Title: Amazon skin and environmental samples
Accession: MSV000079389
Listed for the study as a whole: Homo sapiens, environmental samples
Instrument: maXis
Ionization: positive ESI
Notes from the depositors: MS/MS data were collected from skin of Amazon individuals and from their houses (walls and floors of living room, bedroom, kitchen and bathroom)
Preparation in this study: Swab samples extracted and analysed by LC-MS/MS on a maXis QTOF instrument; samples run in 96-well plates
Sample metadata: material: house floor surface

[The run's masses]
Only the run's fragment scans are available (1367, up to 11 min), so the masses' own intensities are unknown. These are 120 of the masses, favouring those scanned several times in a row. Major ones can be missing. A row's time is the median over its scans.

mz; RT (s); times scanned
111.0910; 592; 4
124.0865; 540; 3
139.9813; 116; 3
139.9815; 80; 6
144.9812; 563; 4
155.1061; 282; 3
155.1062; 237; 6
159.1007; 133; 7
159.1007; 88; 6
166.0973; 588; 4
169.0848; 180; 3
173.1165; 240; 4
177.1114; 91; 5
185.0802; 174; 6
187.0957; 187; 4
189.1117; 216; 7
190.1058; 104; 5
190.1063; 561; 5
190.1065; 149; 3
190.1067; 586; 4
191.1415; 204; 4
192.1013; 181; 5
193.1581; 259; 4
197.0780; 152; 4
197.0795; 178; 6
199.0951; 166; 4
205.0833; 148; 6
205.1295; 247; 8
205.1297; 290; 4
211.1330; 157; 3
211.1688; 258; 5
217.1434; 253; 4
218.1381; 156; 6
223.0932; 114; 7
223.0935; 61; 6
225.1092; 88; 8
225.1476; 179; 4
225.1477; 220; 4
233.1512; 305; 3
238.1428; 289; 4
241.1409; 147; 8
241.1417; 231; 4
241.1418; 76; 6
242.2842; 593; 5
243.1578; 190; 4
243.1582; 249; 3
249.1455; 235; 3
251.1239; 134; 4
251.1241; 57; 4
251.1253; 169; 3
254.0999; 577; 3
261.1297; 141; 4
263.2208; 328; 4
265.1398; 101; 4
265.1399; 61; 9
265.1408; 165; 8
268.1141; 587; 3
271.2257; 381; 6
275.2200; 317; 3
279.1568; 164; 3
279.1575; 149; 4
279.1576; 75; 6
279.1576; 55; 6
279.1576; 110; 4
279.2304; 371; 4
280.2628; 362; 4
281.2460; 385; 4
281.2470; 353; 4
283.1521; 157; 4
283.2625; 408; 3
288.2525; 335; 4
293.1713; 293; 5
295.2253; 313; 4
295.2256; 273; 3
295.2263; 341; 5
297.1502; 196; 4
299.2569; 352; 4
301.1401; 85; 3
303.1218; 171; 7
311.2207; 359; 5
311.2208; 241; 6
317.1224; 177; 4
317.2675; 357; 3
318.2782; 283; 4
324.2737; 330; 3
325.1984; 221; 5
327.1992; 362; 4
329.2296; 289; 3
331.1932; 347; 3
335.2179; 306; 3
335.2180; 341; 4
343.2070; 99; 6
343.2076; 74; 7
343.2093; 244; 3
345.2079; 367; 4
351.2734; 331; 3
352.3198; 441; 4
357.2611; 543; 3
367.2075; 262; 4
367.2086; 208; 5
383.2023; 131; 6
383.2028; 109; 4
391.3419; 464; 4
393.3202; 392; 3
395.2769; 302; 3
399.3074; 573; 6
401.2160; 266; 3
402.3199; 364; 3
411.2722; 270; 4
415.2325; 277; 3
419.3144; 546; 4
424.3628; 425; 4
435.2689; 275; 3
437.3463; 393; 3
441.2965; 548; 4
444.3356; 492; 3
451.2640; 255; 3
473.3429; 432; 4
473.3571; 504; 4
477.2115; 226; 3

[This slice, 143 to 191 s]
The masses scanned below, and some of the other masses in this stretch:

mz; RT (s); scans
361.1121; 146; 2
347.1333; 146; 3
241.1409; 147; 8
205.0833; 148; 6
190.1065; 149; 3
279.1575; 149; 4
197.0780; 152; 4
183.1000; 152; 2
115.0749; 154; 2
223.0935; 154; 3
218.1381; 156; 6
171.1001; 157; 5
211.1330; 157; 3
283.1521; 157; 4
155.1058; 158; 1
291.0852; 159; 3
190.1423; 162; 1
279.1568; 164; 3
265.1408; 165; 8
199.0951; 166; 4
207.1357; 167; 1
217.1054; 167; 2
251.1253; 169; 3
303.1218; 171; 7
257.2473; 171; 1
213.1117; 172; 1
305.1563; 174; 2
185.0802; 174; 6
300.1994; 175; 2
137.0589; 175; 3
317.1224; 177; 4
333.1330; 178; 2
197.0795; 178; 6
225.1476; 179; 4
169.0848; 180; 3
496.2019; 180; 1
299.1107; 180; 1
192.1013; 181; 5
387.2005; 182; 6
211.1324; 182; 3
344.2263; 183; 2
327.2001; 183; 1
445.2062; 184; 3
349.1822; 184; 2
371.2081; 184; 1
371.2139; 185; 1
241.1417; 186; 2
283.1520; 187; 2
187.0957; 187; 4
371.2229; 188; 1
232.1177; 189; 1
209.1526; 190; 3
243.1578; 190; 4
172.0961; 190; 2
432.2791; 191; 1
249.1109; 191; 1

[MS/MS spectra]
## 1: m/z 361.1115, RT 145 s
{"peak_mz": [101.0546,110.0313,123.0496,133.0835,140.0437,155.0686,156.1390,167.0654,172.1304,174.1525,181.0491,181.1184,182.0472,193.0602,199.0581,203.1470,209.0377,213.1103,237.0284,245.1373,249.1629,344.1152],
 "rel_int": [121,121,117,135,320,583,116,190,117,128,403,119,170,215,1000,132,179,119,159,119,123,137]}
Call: Composition C15H21O10+; not identified further. This scan alone may not settle the call. Much of the strong signal is not assigned to this ion.

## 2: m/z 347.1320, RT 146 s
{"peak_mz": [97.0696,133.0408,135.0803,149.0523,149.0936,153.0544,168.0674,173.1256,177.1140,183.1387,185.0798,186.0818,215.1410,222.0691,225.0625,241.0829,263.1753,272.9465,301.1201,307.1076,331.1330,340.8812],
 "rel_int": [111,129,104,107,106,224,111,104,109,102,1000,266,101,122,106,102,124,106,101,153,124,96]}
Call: Tentative composition C13H24NaO9+.

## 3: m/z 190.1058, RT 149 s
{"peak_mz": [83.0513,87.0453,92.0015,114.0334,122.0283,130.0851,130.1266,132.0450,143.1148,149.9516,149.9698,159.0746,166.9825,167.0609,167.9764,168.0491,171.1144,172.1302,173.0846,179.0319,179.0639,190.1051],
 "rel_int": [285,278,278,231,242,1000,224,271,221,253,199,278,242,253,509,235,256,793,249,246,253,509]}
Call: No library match. Formula: undetermined. Precursor loses C2H4O2 to 130.0851.

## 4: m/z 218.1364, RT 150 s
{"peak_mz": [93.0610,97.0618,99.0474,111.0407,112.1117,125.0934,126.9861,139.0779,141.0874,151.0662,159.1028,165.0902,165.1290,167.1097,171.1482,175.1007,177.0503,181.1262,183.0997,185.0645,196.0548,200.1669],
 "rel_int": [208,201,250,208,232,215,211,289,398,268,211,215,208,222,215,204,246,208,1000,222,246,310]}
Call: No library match. Formula: undetermined. Precursor loses H2O + NH3 to 183.0997. By mass alone: 112.1117 C7H14N+.

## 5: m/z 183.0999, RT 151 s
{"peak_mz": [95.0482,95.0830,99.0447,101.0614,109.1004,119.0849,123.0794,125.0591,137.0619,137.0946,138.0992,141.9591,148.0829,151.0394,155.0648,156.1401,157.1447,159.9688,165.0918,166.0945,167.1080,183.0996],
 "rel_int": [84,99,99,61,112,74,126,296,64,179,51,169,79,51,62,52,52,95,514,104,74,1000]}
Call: Tentative composition C6H11N6O+.

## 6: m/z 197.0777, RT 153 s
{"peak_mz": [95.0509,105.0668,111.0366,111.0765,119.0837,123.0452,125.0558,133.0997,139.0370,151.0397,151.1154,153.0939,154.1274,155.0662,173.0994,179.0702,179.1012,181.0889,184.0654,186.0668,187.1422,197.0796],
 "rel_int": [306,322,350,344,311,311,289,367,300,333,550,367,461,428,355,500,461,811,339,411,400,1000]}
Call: Tentative composition C8H14NaO4+. The call may need more than this one scan. Much of the strong signal is not assigned to this ion.

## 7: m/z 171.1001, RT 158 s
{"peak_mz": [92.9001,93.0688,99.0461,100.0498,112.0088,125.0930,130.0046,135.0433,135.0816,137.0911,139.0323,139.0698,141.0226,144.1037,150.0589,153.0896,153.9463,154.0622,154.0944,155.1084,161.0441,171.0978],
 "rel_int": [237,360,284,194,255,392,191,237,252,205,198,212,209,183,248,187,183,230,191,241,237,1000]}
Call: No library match. Formula: undetermined. Precursor loses H2O to 153.0896. By mass alone: 100.0498 C3H6N3O+.

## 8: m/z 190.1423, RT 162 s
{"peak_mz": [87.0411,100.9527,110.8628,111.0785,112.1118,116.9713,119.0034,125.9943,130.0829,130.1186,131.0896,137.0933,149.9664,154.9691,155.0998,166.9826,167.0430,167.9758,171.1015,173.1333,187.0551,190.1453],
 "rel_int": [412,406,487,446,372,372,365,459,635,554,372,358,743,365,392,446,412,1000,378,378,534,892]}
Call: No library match. Formula: undetermined. By mass alone: 112.1118 C7H14N+.

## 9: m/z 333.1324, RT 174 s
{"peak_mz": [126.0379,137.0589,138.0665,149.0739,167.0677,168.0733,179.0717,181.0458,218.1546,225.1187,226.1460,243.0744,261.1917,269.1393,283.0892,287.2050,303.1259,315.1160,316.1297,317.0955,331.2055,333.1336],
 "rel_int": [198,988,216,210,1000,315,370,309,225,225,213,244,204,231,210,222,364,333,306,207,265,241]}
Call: Tentative composition C18H21O6+. This scan alone may not settle the call. Much of the strong signal is not assigned to this ion.

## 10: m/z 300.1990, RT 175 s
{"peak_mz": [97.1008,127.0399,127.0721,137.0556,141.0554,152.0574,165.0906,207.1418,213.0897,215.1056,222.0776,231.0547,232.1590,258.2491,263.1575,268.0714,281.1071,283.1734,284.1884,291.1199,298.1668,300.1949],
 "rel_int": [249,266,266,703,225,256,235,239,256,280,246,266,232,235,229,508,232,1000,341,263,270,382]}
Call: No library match. Formula: undetermined. Precursor loses NH3 to 283.1734. By mass alone: 97.1008 C7H13+.

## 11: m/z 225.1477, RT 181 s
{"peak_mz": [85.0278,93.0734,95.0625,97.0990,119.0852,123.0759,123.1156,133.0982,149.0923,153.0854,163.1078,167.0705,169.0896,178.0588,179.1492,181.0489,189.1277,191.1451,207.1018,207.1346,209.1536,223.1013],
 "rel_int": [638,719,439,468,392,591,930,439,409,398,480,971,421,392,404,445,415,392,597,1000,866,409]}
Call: Composition C13H21O3+; not identified further. This scan alone may not settle the call. Much of the strong signal is not assigned to this ion.

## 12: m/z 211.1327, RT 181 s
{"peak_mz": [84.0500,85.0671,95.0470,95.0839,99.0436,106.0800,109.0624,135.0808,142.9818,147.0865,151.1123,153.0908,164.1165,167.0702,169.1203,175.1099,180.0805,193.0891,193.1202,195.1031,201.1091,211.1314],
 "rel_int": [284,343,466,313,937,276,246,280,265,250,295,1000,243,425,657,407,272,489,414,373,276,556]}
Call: Composition C12H19O3+; not identified further. Much of the strong signal is not assigned to this ion.

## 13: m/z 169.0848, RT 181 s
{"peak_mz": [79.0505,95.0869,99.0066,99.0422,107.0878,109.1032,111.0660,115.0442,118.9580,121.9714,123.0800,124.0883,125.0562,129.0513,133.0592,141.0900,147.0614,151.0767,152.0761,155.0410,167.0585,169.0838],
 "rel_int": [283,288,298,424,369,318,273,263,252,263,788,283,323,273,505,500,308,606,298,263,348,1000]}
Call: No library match. Formula: undetermined. Precursor loses CO to 141.0900, CH2O2 to 123.0800.

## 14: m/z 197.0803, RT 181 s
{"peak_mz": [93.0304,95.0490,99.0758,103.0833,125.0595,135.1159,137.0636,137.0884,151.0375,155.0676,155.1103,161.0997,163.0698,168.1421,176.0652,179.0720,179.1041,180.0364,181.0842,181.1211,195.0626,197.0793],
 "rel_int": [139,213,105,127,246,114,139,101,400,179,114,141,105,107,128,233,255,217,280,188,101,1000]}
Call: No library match. Formula: undetermined. Precursor loses C2H6O to 151.0375.

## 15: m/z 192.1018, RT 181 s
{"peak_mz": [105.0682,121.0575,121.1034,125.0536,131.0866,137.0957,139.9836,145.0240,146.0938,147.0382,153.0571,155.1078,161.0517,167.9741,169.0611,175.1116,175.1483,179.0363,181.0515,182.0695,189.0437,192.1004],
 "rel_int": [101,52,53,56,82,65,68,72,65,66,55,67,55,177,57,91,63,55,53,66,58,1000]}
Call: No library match. Formula: undetermined. By mass alone: 131.0866 C10H11+.

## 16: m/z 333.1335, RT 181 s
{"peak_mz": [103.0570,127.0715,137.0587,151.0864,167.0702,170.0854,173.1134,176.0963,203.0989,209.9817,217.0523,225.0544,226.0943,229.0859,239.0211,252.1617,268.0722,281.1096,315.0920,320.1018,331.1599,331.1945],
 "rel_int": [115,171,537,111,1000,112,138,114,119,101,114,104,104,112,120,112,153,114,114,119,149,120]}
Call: Tentative composition C18H21O6+.

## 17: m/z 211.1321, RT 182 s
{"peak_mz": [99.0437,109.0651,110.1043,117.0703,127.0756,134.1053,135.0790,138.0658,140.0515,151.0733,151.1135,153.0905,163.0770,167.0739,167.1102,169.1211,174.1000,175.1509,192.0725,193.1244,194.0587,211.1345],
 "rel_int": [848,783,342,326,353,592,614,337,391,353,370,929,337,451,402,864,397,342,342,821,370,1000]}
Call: Composition C12H19O3+; not identified further. This scan alone may not settle the call.

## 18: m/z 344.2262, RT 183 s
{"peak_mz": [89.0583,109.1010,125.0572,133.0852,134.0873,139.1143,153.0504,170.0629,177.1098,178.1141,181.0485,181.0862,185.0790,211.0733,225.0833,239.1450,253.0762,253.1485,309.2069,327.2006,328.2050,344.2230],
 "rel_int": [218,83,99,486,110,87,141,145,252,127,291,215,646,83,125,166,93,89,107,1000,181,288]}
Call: Tentative composition C14H34NO8+. This scan alone may not settle the call.

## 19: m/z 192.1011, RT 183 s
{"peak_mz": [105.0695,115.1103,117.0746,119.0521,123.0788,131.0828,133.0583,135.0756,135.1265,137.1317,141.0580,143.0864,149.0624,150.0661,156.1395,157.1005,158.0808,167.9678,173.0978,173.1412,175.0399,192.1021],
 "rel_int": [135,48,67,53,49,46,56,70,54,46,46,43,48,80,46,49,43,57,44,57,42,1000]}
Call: Tentative composition C11H14NO2+. This scan alone may not settle the call.

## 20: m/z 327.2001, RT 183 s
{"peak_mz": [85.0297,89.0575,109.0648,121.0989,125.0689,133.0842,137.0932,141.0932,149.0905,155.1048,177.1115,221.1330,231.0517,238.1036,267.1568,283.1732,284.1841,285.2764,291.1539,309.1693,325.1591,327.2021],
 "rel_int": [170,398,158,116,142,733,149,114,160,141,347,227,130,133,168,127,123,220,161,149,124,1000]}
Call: Composition C14H31O8+; not identified further. This scan alone may not settle the call. Much of the strong signal is not assigned to this ion.

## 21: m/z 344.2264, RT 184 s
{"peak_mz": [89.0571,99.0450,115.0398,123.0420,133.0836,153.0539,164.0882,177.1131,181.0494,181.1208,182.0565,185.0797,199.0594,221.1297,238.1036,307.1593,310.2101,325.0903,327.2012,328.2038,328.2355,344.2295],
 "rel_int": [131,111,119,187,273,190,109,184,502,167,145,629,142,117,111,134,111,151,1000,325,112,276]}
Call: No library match. Formula: undetermined. By mass alone: 115.0398 C5H7O3+, 99.0450 C5H7O2+.

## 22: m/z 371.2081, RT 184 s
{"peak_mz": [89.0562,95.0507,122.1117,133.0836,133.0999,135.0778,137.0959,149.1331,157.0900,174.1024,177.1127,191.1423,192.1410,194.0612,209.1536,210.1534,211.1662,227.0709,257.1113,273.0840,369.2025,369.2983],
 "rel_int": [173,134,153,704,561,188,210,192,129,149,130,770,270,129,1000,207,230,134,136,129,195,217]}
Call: Tentative composition C19H31O7+. Much of the strong signal is not assigned to this ion.

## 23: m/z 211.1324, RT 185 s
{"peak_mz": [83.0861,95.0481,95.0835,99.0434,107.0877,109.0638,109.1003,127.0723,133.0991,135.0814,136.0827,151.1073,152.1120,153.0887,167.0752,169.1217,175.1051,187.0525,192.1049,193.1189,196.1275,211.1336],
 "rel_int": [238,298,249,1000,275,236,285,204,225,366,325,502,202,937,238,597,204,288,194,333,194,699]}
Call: Tentative composition C12H19O3+. Much of the strong signal is not assigned to this ion.

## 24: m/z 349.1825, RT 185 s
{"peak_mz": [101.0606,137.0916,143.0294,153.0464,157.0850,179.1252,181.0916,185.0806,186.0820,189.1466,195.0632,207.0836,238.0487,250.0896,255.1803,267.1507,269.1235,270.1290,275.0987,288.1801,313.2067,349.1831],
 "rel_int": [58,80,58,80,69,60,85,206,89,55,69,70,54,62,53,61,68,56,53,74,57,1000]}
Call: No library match. Formula: undetermined. Precursor loses HCl to 313.2067. By mass alone: 101.0606 C5H9O2+.

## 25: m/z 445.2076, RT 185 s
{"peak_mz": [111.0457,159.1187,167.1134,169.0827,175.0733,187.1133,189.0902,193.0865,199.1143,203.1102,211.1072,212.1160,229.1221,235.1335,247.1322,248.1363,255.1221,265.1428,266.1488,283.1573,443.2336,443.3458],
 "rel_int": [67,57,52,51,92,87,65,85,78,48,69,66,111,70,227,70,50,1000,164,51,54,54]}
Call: Tentatively dihydrophaseic acid 4-O-glucoside, CC(C=CC1(O)C2(C)COC1(C)CC(OC1OC(CO)C(O)C(O)C1O)C2)=CC(=O)O or a related isomer (C21H32O10, [M+H]+). This scan alone may not settle the call.
Peak assignments: m/z 189.0902 C12H13O2+ | m/z 193.0865 C11H13O3+ | m/z 229.1221 C15H17O2+ | m/z 235.1335 C14H19O3+ | m/z 247.1322 C15H19O3+ | m/z 255.1221 C13H19O5+ | m/z 265.1428 C15H21O4+

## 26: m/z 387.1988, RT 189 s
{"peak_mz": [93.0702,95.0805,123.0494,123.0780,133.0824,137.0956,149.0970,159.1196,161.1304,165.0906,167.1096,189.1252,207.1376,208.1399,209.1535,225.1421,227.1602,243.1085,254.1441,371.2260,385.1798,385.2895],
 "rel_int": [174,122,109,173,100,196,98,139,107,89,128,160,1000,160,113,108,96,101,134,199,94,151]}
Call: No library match. Formula: undetermined. By mass alone: 149.0970 C10H13O+, 93.0702 C7H9+.

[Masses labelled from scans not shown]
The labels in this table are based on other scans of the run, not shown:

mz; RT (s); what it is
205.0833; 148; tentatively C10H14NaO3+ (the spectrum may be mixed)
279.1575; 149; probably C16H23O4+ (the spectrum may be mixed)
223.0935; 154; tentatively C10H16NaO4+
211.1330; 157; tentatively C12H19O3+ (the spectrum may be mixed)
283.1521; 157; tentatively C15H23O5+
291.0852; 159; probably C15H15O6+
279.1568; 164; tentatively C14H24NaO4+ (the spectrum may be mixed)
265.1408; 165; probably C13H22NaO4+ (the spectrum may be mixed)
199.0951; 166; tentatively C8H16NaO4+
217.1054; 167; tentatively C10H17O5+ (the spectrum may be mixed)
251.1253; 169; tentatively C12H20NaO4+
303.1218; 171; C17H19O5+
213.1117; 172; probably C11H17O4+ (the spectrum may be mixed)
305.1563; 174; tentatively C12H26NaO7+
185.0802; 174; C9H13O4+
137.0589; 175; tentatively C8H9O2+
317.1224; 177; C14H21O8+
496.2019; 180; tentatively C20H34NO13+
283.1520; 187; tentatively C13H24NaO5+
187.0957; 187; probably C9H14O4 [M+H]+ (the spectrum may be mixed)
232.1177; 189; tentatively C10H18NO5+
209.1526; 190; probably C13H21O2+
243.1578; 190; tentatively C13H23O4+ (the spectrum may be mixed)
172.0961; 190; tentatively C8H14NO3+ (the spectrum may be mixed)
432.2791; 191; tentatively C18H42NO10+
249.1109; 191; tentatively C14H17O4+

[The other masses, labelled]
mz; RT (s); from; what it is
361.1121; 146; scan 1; probably C15H21O10+ (the spectrum may be mixed)
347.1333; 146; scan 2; tentatively C13H24NaO9+
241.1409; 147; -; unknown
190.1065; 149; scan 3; unknown
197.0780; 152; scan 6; tentatively C8H14NaO4+ (the spectrum may be mixed)
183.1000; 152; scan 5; tentatively C6H11N6O+
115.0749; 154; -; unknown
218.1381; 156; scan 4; unknown
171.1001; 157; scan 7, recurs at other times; unknown (perhaps background, or a peak's tail)
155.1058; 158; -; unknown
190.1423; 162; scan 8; unknown
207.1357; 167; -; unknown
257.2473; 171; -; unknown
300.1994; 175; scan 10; unknown
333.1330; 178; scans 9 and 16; tentatively C18H21O6+ (the spectrum may be mixed)
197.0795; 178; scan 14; unknown
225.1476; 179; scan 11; probably C13H21O3+ (the spectrum may be mixed)
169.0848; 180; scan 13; unknown
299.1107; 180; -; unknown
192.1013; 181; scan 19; tentatively C11H14NO2+
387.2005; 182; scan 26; unknown
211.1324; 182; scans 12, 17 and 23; probably C12H19O3+ (the spectrum may be mixed)
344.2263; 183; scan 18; tentatively C14H34NO8+
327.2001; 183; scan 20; probably C14H31O8+ (the spectrum may be mixed)
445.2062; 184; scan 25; tentatively dihydrophaseic acid 4-O-glucoside or an isomer, C21H32O10 [M+H]+
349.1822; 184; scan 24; unknown
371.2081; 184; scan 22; tentatively C19H31O7+ (the spectrum may be mixed)
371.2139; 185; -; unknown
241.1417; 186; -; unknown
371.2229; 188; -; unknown